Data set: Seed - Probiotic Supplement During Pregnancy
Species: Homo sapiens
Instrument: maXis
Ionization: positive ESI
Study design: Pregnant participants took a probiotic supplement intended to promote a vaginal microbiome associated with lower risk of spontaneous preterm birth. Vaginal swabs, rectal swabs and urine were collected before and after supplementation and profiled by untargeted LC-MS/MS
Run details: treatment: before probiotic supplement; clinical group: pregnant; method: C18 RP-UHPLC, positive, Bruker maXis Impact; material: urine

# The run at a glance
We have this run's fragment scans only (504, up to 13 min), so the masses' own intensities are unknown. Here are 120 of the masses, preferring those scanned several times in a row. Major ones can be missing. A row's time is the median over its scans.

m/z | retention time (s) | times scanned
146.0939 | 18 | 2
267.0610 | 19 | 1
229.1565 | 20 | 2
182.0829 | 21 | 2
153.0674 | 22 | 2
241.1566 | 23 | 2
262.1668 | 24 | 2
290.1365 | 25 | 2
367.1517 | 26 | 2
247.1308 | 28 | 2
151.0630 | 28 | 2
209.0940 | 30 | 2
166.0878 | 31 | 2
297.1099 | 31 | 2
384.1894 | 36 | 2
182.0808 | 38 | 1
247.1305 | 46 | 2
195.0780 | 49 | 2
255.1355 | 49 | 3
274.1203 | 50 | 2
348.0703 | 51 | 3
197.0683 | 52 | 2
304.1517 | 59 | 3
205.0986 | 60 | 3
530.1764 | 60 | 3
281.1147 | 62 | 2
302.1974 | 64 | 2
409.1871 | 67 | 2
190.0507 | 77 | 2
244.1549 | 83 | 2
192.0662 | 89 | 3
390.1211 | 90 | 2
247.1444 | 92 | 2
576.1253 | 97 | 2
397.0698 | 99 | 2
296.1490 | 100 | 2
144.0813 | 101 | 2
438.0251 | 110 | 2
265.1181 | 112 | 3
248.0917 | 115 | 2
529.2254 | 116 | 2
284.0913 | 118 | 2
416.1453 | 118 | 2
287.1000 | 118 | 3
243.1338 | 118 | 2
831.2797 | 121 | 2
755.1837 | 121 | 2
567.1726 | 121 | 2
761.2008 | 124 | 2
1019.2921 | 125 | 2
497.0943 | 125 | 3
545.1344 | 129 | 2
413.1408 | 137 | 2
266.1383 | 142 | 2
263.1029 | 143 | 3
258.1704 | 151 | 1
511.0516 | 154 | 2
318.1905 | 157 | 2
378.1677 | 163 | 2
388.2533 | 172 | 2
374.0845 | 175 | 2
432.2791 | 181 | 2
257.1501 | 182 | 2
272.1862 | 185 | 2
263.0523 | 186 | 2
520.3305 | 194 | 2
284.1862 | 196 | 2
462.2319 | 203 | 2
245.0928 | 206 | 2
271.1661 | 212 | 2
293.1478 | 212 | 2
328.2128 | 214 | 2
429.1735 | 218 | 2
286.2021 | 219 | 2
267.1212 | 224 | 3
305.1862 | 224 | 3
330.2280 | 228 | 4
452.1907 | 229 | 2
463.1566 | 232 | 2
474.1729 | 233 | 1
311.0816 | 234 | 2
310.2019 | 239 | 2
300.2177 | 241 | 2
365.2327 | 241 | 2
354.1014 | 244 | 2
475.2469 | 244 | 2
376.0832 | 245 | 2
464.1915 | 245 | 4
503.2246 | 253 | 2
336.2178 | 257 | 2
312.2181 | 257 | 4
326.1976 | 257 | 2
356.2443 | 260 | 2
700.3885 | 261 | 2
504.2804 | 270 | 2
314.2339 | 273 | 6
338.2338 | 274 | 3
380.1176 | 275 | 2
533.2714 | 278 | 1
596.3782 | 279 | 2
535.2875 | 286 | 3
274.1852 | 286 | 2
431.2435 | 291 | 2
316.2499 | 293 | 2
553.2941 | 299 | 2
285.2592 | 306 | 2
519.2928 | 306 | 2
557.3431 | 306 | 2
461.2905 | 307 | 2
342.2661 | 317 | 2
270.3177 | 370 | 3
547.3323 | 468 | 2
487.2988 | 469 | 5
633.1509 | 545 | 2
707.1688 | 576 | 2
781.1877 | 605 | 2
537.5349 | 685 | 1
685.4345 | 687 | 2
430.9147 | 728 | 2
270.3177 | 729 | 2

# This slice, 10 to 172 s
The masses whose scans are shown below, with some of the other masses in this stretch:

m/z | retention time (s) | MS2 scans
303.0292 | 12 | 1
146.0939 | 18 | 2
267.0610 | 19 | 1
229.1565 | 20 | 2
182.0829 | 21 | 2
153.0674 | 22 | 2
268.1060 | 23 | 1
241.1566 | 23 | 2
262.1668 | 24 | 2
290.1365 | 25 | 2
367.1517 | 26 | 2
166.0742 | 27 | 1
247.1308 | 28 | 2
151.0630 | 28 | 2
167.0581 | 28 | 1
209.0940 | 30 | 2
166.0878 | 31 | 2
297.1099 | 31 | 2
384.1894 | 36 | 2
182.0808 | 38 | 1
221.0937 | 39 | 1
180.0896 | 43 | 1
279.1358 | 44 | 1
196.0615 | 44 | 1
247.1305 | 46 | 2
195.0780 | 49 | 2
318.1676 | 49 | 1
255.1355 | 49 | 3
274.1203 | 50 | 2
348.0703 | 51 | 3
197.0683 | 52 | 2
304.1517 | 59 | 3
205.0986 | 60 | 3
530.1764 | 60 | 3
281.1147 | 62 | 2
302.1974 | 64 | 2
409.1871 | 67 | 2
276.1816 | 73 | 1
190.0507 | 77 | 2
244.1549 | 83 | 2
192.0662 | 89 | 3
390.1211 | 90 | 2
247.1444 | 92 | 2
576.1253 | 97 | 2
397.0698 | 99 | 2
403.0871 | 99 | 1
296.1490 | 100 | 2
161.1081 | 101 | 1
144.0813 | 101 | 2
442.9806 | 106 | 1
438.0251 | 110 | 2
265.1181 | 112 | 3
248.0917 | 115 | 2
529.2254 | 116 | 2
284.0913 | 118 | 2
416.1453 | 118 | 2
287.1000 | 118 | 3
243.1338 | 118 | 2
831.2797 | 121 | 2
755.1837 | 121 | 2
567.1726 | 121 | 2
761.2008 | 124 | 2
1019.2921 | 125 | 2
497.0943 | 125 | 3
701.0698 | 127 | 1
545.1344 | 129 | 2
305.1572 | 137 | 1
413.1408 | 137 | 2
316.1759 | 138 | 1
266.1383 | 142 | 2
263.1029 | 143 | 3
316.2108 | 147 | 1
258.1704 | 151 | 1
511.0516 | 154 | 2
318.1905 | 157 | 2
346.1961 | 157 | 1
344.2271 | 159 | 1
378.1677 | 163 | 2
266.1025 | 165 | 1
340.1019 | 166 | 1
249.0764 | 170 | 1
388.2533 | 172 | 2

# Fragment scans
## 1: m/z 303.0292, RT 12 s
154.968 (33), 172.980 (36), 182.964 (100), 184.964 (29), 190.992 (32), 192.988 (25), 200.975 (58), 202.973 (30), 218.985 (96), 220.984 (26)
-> Reads as inorganic or metal-containing ion. Estimated probability 0.80.

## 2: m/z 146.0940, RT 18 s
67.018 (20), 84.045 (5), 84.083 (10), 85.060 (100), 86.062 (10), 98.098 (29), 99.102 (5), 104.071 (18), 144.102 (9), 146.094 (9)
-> Ion C5H12N3O2+, likely [M+H]+ of C5H11N3O2; structure open. Much of the strong signal is not assigned to this ion.

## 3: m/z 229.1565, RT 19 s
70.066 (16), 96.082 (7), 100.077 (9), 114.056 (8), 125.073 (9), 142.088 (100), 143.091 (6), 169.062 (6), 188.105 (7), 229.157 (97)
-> [M]+ of C11H21N2O3; best candidate, uncertain: Tmap, CC(C(=O)N1CCCC1C(=O)[O-])[N+](C)(C)C. Estimated probability 0.65.
Structure candidates, most likely first: Tmap, CC(C(=O)N1CCCC1C(=O)[O-])[N+](C)(C)C as [M]+ 0.65; C[N+](C)(C)CCC(=O)N1CCCC1C(=O)O as [M]+ (in silico) 0.03; other 0.32
Peak assignments: 70.066 C4H8N+; 96.082 C6H10N+; 100.077 C5H10NO+; 114.056 C5H8NO2+; 125.073 C6H9N2O+; 142.088 C7H12NO2+ (loss of C4H9NO); 229.157 C11H21N2O3+ precursor

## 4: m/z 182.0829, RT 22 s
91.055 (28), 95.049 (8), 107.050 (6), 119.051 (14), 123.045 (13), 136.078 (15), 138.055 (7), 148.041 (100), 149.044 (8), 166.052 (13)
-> Likely Tyrosine, NC(Cc1ccc(O)cc1)C(=O)O (C9H11NO3, [M+H]+). Estimated probability 0.73.
Structure candidates for C9H11NO3 [M+H]+, most likely first: Tyrosine, NC(Cc1ccc(O)cc1)C(=O)O 0.73; other 0.27
Peak assignments: 91.055 C7H7+ benzyl/tropylium; 95.049 C6H7O+ from *c1ccc(O)cc1; 107.050 C7H7O+ hydroxybenzyl; 119.051 C8H7O+ (loss of CH5NO2); 123.045 C7H7O2+ (loss of C2H5NO); 136.078 C8H10NO+ tyrosine immonium; 138.055 C7H8NO2+ (loss of C2H4O); 148.041 C8H6NO2+; 166.052 C8H8NO3+ (loss of CH4)

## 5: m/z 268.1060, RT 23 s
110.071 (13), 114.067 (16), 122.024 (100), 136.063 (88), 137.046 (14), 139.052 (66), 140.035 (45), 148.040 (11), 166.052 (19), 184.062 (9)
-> [M+H]+ of C10H13N5O4; a weak lead is Adenosine, Nc1ncnc2c1ncn2C1OC(CO)C(O)C1O or something close to it. Estimated probability 0.58.
Structure candidates for C10H13N5O4 [M+H]+, most likely first: Adenosine, Nc1ncnc2c1ncn2C1OC(CO)C(O)C1O 0.23; other 0.77
Peak assignments: 110.071 C5H8N3+; 114.067 C4H8N3O+; 122.024 C6H4NO2+; 136.063 C5H6N5+; 137.046 C5H5N4O+; 139.052 C6H7N2O2+; 140.035 C6H6NO3+; 148.040 C8H6NO2+; 166.052 C8H8NO3+

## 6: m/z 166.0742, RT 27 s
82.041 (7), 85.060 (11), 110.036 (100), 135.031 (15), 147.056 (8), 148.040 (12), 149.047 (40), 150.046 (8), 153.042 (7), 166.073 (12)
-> Ion C6H8N5O+, likely [M+H]+ of C6H7N5O; structure open. A better scan would help confirm this. Estimated probability 0.76.
Structure candidates for C6H7N5O [M+H]+, most likely first: 1-Methylguanine, Cn1c(N)nc2nc[nH]c2c1=O 0.27; other 0.73
Peak assignments: 82.041 C3H4N3+ (loss of C3H4N2O); 110.036 C4H4N3O+ (loss of C2H4N2); 135.031 C5H3N4O+ (loss of CH5N); 149.047 C6H5N4O+ (loss of NH3); 166.073 C6H8N5O+ precursor

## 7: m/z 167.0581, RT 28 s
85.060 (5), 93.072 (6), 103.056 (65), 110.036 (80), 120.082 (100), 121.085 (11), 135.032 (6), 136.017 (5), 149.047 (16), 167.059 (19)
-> Composition C6H7N4O2+; not identified further. Much of the strong signal is not assigned to this ion.

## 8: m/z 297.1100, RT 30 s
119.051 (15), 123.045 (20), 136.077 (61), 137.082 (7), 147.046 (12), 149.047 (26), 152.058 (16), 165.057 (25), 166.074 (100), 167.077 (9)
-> Best ion formula, uncertain: C13H17N2O6+. Estimated probability 0.58.
Structure candidates for C13H16N2O6 [M+H]+, most likely first: NC(CC(=O)NC(Cc1ccc(O)cc1)C(=O)O)C(=O)O 0.21; Aspartyltyrosine, NC(CC(=O)O)C(=O)NC(Cc1ccc(O)cc1)C(=O)O 0.16; other 0.63
Peak assignments: 119.051 C8H7O+; 123.045 C7H7O2+; 136.077 C8H10NO+; 147.046 C9H7O2+; 152.058 C4H10NO5+; 165.057 C9H9O3+

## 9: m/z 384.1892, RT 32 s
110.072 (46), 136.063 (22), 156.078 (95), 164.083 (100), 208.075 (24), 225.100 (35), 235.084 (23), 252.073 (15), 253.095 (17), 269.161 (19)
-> [M+H]+ of C16H25N5O6; a weak lead is CC(C)CC(NC(=O)C(Cc1cnc[nH]1)NC(=O)C(N)CC(=O)O)C(=O)O or something close to it. Estimated probability 0.51.
Peak assignments: 110.072 C5H8N3+; 156.078 C6H10N3O2+; 164.083 C8H10N3O+; 225.100 C9H13N4O3+; 235.084 C10H11N4O3+; 252.073 C9H10N5O4+; 253.095 C10H13N4O4+; 269.161 C12H21N4O3+

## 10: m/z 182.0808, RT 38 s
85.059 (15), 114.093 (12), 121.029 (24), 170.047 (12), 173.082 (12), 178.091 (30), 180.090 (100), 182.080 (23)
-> Best ion formula, uncertain: C9H12NO3+. A better scan would help confirm this. Much of the strong signal is not assigned to this ion.

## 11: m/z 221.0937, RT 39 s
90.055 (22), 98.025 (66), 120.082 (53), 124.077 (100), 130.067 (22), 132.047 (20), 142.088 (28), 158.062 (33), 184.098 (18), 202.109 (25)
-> Ion C11H13N2O3+, likely [M+H]+ of C11H12N2O3; structure open. A better scan would help confirm this. Estimated probability 0.88.
Structure candidates for C11H12N2O3 [M+H]+, most likely first: Oxindolylalanine, NC(CC1C(=O)Nc2ccccc21)C(=O)O 0.31; 2-amino-3-(3-hydroxyindol-3-yl)propanoic acid, NC(CC1(O)C=Nc2ccccc21)C(=O)O 0.04; 2-(3-amino-2-oxo-3,4-dihydro-1H-quinolin-4-yl)acetic acid, NC1C(=O)Nc2ccccc2C1CC(=O)O 0.03; other 0.62
Peak assignments: 90.055 C3H8NO2+; 98.025 C4H4NO2+; 120.082 C8H10N+; 124.077 C7H10NO+ (loss of C4H3NO2); 130.067 C9H8N+ (loss of C2H5NO3); 132.047 C8H6NO+ (loss of C3H7NO2); 158.062 C10H8NO+ (loss of CH5NO2)

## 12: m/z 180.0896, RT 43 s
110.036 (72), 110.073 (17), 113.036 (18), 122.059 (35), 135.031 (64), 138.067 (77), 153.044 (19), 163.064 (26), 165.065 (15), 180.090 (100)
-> Ion C7H10N5O+, likely [M+H]+ of C7H9N5O; structure open. Estimated probability 0.96.
Structure candidates for C7H9N5O [M+H]+, most likely first: CN(C)c1nc2nc[nH]c2c(=O)[nH]1 0.32; other 0.68
Peak assignments: 110.036 C4H4N3O+ (loss of C3H6N2); 110.073 C5H8N3+ (loss of C2H2N2O); 135.031 C5H3N4O+ (loss of C2H7N); 138.067 C6H8N3O+ (loss of CH2N2); 163.064 C7H7N4O+ (loss of NH3); 180.090 C7H10N5O+ precursor

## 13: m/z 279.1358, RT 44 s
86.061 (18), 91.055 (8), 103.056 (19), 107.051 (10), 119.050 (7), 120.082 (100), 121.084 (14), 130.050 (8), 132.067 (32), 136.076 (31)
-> [M+H]+ of C14H18N2O4; a weak lead is tyrosyl-proline, NC(Cc1ccc(O)cc1)C(=O)N1CCCC1C(=O)O or something close to it. Estimated probability 0.63.
Peak assignments: 86.061 C4H8NO+; 91.055 C7H7+; 103.056 C8H7+; 107.051 C7H7O+; 119.050 C8H7O+; 120.082 C8H10N+; 130.050 C5H8NO3+; 132.067 C5H10NO3+; 136.076 C8H10NO+

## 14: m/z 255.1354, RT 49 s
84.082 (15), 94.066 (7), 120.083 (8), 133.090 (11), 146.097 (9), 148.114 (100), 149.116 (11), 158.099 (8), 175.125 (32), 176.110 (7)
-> Ion C12H19N2O4+, likely [M+H]+ of C12H18N2O4; structure open. Estimated probability 0.89.
Peak assignments: 84.082 C5H10N+; 94.066 C6H8N+; 120.083 C8H10N+; 146.097 C10H12N+; 148.114 C10H14N+; 158.099 C11H12N+; 175.125 C11H15N2+ (loss of CH4O4); 176.110 C11H14NO+ (loss of CH5NO3)

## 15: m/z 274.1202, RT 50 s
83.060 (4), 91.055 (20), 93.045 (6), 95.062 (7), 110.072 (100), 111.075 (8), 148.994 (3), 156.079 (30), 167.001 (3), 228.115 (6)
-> C14H15N3O3, [M+H]+, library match (level 2). SMILES O=C(Cc1ccccc1)NC(Cc1cnc[nH]1)C(=O)O.
Peak assignments: 83.060 C4H7N2+ from *Cc1cnc[nH]1; 91.055 C7H7+ benzyl/tropylium; 93.045 C5H5N2+; 95.062 C5H7N2+; 110.072 C5H8N3+ histidine immonium; 228.115 C13H14N3O+ (loss of CH2O2)

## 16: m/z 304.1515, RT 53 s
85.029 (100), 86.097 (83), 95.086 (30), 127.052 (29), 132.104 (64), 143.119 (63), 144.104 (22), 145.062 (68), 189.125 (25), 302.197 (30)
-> Ion C12H22N3O6+, likely [M+H]+ of C12H21N3O6; structure open. Estimated probability 0.70.
Peak assignments: 85.029 C4H5O2+; 86.097 C5H12N+; 95.086 C7H11+; 127.052 C5H7N2O2+; 132.104 C6H14NO2+; 143.119 C7H15N2O+; 144.104 C7H14NO2+; 145.062 C5H9N2O3+; 189.125 C8H17N2O3+

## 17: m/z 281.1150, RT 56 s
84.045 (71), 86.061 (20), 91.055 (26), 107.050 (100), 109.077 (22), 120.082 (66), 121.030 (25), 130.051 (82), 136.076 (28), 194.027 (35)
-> Ion C13H17N2O5+, likely [M+H]+ of C13H16N2O5; structure open. Estimated probability 0.83.
Structure candidates for C13H16N2O5 [M+H]+, most likely first: 3-hydroxyphenylacetoylglutamine, NC(=O)CCC(NC(=O)Cc1cccc(O)c1)C(=O)O 0.11; NC(=O)CCC(NC(=O)Cc1ccc(O)cc1)C(=O)O (in silico) 0.04; other 0.85
Peak assignments: 84.045 C4H6NO+; 86.061 C4H8NO+; 91.055 C7H7+; 107.050 C7H7O+; 109.077 C6H9N2+; 120.082 C8H10N+; 121.030 C7H5O2+; 130.051 C5H8NO3+; 136.076 C8H10NO+

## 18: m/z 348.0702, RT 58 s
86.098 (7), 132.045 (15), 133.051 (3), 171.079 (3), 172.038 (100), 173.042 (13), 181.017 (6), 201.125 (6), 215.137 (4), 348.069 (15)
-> Ion C14H15NNaO8+, likely [M+Na]+ of C14H15NO8; structure open. Estimated probability 0.83.
Structure candidates for C14H15NO8 [M+Na]+, most likely first: Dihyroxy-1H-indole glucuronide I, O=C(O)C1OC(Oc2cc3[nH]ccc3cc2O)C(O)C(O)C1O 0.08; O=C1Nc2ccccc2C1OC1OC(C(=O)O)C(O)C(O)C1O (in silico) 0.05; other 0.87
Peak assignments: 132.045 C8H6NO+; 172.038 C8H7NNaO2+; 348.069 C14H15NNaO8+ precursor

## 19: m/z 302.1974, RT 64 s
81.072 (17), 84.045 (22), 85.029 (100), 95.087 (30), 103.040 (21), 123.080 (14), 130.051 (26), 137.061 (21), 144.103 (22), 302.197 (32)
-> [M+H]+ of CAR 8:1;O, C15H27NO5 (rule-based lipid annotation). Only the carbons, unsaturation and extra oxygens of the chain are known.
Peak assignments: 81.072 C6H9+; 84.045 C4H6NO+; 85.029 C4H5O2+; 95.087 C7H11+; 103.040 C4H7O3+; 123.080 C8H11O+; 130.051 C5H8NO3+; 137.061 C8H9O2+; 144.103 C7H14NO2+; 302.197 C15H28NO5+ precursor

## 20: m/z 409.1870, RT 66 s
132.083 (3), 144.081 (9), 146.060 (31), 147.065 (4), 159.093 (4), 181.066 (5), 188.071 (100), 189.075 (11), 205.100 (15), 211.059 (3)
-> Composition C22H25N4O4+; not identified further. Estimated probability 0.99.
Peak assignments: 144.081 C10H10N+; 146.060 C9H8NO+; 159.093 C10H11N2+; 181.066 C13H9O+; 188.071 C11H10NO2+; 205.100 C11H13N2O2+

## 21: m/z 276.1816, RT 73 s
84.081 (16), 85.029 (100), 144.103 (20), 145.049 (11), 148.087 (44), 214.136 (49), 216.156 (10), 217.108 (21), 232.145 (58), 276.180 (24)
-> Fragments are those of a acylcarnitine. Mass fits CAR 6:0;O, C13H25NO5, as [M+H]+. Only the carbons, unsaturation and extra oxygens of the chain are known.
Peak assignments: 84.081 C5H10N+; 85.029 C4H5O2+; 144.103 C7H14NO2+; 145.049 C6H9O4+; 217.108 C10H17O5+ (loss of C3H9N); 276.180 C13H26NO5+ precursor

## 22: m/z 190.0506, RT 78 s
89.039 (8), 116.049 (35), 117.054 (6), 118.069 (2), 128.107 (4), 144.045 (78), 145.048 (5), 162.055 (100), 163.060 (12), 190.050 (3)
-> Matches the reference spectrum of Kynurenic acid. Formula C10H7NO3, ion [M+H]+, structure O=C(O)c1cc(=O)c2ccccc2[nH]1. The isomer 1-oxo-1,2-dihydroisoquinoline-3-carboxylic acid (O=C(O)c1cc2ccccc2c(=O)[nH]1) fits about as well.
Peak assignments: 89.039 C7H5+; 116.049 C8H6N+ (loss of C2H2O3); 144.045 C9H6NO+ (loss of CH2O2); 162.055 C9H8NO2+ (loss of CO); 190.050 C10H8NO3+ precursor

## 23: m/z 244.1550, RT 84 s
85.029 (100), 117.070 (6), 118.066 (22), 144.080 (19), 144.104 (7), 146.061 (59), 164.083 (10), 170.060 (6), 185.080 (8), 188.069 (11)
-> Level 3: CAR 5:1 | C12H21NO4 | [M+H]+. Double-bond position and branching are not determined.
Peak assignments: 85.029 C4H5O2+; 117.070 C9H9+; 118.066 C8H8N+; 144.080 C10H10N+; 144.104 C7H14NO2+; 146.061 C9H8NO+; 185.080 C9H13O4+ (loss of C3H9N)

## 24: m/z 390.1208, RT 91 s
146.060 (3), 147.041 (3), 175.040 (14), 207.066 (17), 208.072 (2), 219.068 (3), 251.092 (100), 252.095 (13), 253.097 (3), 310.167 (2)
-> Ion C16H24NO8S+, likely [M]+ of C16H24NO8S; structure open. Estimated probability 0.83.
Structure candidates for C16H24NO8S [M]+, most likely first: COc1cc(C=CC(=O)OCC[N+](C)(C)C)cc(OC)c1OS(=O)(=O)O (in silico) 0.15; other 0.85
Peak assignments: 175.040 C10H7O3+; 207.066 C11H11O4+; 251.092 C13H15O5+

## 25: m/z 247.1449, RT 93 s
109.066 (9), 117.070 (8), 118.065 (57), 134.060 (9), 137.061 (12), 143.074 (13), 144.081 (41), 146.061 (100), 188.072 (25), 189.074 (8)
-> Composition C14H19N2O2+; not identified further. Estimated probability 1.00.
Peak assignments: 109.066 C7H9O+; 117.070 C9H9+; 118.065 C8H8N+; 134.060 C8H8NO+; 137.061 C8H9O2+; 144.081 C10H10N+; 146.061 C9H8NO+; 188.072 C11H10NO2+ (loss of C3H9N)

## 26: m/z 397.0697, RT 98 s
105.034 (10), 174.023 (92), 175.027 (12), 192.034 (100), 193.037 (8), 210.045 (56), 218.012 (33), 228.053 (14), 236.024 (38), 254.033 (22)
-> Candidate ion formulas, none certain: C16H17N2O8S+, score 0.12.

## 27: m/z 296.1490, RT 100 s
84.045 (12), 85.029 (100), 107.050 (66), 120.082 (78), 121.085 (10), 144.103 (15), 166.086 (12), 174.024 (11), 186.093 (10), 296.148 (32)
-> Composition C15H22NO5+; not identified further. Estimated probability 1.00.
Structure candidates for C15H21NO5 [M+H]+, most likely first: 4-hydroxyphenylacetoylcarnitine, C[N+](C)(C)CC(CC(=O)[O-])OC(=O)Cc1ccc(O)cc1 0.18; other 0.82
Peak assignments: 84.045 C4H6NO+; 85.029 C4H5O2+; 107.050 C7H7O+; 120.082 C8H10N+; 144.103 C7H14NO2+; 166.086 C9H12NO2+; 186.093 C12H12NO+; 296.148 C15H22NO5+ precursor

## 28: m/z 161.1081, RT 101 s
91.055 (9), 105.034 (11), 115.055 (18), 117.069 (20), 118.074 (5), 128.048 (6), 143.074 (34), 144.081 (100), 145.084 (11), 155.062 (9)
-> Likely Tryptamine, NCCc1c[nH]c2ccccc12 (C10H12N2, [M+H]+). Estimated probability 0.83.
Structure candidates for C10H12N2 [M+H]+, most likely first: Tryptamine, NCCc1c[nH]c2ccccc12 0.83; other 0.17
Peak assignments: 91.055 C7H7+ (loss of C3H6N2); 115.055 C9H7+ (loss of CH6N2); 117.069 C9H9+ (loss of CH4N2); 144.081 C10H10N+ (loss of NH3)

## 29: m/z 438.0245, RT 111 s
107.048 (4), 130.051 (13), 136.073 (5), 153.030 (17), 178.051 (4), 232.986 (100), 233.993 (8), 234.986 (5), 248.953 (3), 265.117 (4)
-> Reads as inorganic or metal-containing ion. Estimated probability 0.80.

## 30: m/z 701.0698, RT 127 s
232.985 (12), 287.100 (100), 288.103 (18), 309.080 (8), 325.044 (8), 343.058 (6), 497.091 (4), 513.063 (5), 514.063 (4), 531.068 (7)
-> Best formula C21H23F3O23 as [M+H]+; not identified further.
Peak assignments: 287.100 C9H19O10+

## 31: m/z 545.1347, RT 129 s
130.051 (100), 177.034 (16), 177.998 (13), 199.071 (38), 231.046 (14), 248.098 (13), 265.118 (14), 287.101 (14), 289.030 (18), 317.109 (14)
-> Ion C21H29N4O9S2+, likely [M+H]+ of C21H28N4O9S2; structure open. Estimated probability 0.92. Likely class: Carboxylic acids and derivatives. A better scan would help confirm this.
Structure candidates for C21H28N4O9S2 [M+H]+, most likely first: NC(CSSCC(NC(=O)CCC(NC(=O)Cc1ccccc1)C(=O)O)C(=O)NCC(=O)O)C(=O)O (in silico) 0.18; other 0.82
Peak assignments: 130.051 C5H8NO3+; 248.098 C10H18NO4S+

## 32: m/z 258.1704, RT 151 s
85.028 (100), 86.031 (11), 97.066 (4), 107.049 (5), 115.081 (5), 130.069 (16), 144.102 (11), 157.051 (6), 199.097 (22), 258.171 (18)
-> [M+H]+ of CAR 6:1, C13H23NO4 (rule-based lipid annotation).
Peak assignments: 85.028 C4H5O2+; 97.066 C6H9O+; 107.049 C7H7O+; 144.102 C7H14NO2+; 157.051 C7H9O4+; 199.097 C10H15O4+ (loss of C3H9N); 258.171 C13H24NO4+ precursor

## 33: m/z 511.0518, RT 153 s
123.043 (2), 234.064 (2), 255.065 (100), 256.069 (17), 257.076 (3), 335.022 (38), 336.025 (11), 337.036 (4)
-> Ion C21H19O13S+, likely [M+H]+ of C21H18O13S; structure open. Estimated probability 0.99.
Structure candidates for C21H18O13S [M+H]+, most likely first: Daidzein 7-glucuronide-4'-sulfate, O=C(O)C1OC(Oc2ccc3c(=O)c(-c4ccc(OS(=O)(=O)O)cc4)coc3c2)C(O)C(O)C1O 0.23; Daidzein 4'-glucuronide-7-sulfate, O=C(O)C1OC(Oc2ccc(-c3coc4cc(OS(=O)(=O)O)ccc4c3=O)cc2)C(O)C(O)C1O 0.06; other 0.71
Peak assignments: 255.065 C15H11O4+

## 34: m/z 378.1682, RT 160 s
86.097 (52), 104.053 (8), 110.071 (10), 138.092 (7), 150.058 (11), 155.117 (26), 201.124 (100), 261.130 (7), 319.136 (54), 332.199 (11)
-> Ion C15H28N3O6S+, likely [M+H]+ of C15H27N3O6S; structure open. Estimated probability 0.80.
Structure candidates for C15H27N3O6S [M+H]+, most likely first: Asp-Ile-Met, CCC(C)C(NC(=O)C(N)CC(=O)O)C(=O)NC(CCSC)C(=O)O 0.21; Leu-Asp-Met, CSCCC(NC(=O)C(CC(=O)O)NC(=O)C(N)CC(C)C)C(=O)O 0.08; Ile-Asp-Met, CCC(C)C(N)C(=O)NC(CC(=O)O)C(=O)NC(CCSC)C(=O)O 0.08; Val-Glu-Met, CSCCC(NC(=O)C(CCC(=O)O)NC(=O)C(N)C(C)C)C(=O)O 0.07; other 0.56
Peak assignments: 86.097 C5H12N+; 104.053 C4H10NS+; 110.071 C5H8N3+; 138.092 C8H12NO+; 155.117 C8H15N2O+; 201.124 C9H17N2O3+; 261.130 C11H21N2O3S+; 319.136 C13H23N2O5S+ (loss of C2H5NO)

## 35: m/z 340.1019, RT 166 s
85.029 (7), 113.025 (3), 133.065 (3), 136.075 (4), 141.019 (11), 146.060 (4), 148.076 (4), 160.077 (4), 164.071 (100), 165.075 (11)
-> Ion C15H18NO8+, likely [M+H]+ of C15H17NO8; structure open. Estimated probability 0.98.
Peak assignments: 85.029 C4H5O2+; 136.075 C8H10NO+; 141.019 C6H5O4+; 146.060 C9H8NO+; 164.071 C9H10NO2+

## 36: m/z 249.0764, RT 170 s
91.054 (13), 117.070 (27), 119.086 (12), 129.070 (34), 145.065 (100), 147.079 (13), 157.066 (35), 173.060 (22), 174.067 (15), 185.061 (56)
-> Ion C13H13O5+, likely [M+H]+ of C13H12O5; structure open. Estimated probability 0.97.
Peak assignments: 91.054 C7H7+; 117.070 C9H9+; 119.086 C9H11+; 129.070 C10H9+; 145.065 C10H9O+; 147.079 C10H11O+; 157.066 C11H9O+ (loss of C2H4O4); 173.060 C11H9O2+ (loss of C2H4O3); 185.061 C12H9O2+ (loss of CH2O2 + H2O)

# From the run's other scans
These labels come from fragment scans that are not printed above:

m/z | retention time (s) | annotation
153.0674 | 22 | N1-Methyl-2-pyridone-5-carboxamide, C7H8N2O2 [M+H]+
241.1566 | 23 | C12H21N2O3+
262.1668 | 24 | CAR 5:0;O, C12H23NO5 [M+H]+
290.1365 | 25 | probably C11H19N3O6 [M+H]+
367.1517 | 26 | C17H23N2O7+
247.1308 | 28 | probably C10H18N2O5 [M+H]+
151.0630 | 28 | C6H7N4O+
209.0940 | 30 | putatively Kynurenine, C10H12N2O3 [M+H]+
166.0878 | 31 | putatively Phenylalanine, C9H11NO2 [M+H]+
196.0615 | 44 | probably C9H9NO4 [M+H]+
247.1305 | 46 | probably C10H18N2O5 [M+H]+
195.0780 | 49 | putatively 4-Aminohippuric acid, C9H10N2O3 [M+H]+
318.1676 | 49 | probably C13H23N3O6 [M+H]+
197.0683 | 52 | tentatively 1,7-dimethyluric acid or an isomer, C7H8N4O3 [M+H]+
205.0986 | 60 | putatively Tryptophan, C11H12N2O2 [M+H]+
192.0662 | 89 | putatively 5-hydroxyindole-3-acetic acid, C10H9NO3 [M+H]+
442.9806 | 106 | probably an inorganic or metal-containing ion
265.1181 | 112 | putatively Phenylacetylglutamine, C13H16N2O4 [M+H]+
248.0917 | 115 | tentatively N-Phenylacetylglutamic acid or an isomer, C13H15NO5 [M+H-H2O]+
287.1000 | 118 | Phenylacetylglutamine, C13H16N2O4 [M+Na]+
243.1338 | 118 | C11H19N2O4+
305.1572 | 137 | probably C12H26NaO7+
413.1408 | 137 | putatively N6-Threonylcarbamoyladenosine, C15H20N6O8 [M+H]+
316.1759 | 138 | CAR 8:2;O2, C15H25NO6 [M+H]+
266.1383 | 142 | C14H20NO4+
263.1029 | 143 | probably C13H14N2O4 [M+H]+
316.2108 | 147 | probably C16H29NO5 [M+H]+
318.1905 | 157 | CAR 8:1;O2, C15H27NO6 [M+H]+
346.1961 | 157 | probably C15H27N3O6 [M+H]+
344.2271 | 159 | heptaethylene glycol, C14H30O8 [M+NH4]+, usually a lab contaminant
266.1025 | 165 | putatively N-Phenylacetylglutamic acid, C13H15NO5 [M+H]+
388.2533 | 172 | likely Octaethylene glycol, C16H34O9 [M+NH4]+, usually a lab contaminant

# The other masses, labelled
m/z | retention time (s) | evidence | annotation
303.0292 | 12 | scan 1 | probably an inorganic or metal-containing ion
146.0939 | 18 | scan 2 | probably C5H11N3O2 [M+H]+ (the spectrum may be mixed)
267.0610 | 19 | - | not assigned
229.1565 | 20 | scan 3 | tentatively Tmap, C11H21N2O3 [M]+
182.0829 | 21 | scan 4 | likely Tyrosine, C9H11NO3 [M+H]+
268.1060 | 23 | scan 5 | tentatively Adenosine or an isomer, C10H13N5O4 [M+H]+
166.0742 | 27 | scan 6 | probably C6H7N5O [M+H]+
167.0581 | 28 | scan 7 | probably C6H7N4O2+ (the spectrum may be mixed)
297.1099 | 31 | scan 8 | tentatively C13H17N2O6+
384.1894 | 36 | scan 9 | tentatively CC(C)CC(NC(=O)C(Cc1cnc[nH]1)NC(=O)C(N)CC(=O)O)C(=O)O or an isomer, C16H25N5O6 [M+H]+
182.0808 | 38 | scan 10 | tentatively C9H12NO3+ (the spectrum may be mixed)
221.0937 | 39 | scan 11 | probably C11H12N2O3 [M+H]+
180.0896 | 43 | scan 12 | probably C7H9N5O [M+H]+
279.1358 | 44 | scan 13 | tentatively tyrosyl-proline or an isomer, C14H18N2O4 [M+H]+
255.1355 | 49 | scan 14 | probably C12H18N2O4 [M+H]+
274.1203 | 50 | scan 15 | putatively O=C(Cc1ccccc1)NC(Cc1cnc[nH]1)C(=O)O, C14H15N3O3 [M+H]+
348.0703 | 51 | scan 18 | probably C14H15NO8 [M+Na]+
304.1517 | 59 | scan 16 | probably C12H21N3O6 [M+H]+
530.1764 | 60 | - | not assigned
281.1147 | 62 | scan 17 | probably C13H16N2O5 [M+H]+
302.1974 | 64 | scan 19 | CAR 8:1;O, C15H27NO5 [M+H]+
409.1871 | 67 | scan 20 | C22H25N4O4+
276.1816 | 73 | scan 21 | CAR 6:0;O, C13H25NO5 [M+H]+
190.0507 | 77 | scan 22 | putatively Kynurenic acid or an isomer, C10H7NO3 [M+H]+
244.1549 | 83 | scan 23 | CAR 5:1, C12H21NO4 [M+H]+
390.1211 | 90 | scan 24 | probably C16H24NO8S [M]+
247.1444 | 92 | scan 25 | C14H19N2O2+
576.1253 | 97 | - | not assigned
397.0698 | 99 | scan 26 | not assigned
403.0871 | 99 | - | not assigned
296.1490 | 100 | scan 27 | C15H22NO5+
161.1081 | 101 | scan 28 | likely Tryptamine, C10H12N2 [M+H]+
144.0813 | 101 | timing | probably [M+H-NH3]+ of the molecule that gives 161.1081 (likely Tryptamine)
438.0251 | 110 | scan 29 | probably an inorganic or metal-containing ion
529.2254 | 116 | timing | probably [2M+H]+ of the molecule that gives 265.1181 (putatively Phenylacetylglutamine)
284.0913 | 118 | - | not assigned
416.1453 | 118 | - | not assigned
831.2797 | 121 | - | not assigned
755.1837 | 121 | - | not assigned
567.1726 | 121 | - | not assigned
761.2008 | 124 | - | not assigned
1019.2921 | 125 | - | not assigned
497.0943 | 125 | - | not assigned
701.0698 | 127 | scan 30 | probably C21H23F3O23 [M+H]+
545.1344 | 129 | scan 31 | probably C21H28N4O9S2 [M+H]+
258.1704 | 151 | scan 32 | CAR 6:1, C13H23NO4 [M+H]+
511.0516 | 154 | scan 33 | probably C21H18O13S [M+H]+
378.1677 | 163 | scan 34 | probably C15H27N3O6S [M+H]+
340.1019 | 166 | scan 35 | probably C15H17NO8 [M+H]+
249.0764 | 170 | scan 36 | probably C13H12O5 [M+H]+

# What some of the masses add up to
- At 101 s, 2 masses probably come from one molecule, likely Tryptamine (C10H12N2): 161.1081 [M+H]+ and 144.0813 [M+H-NH3]+.
- At 112 s, 2 masses probably come from one molecule, putatively Phenylacetylglutamine (C13H16N2O4): 265.1181 [M+H]+ and 529.2254 [2M+H]+.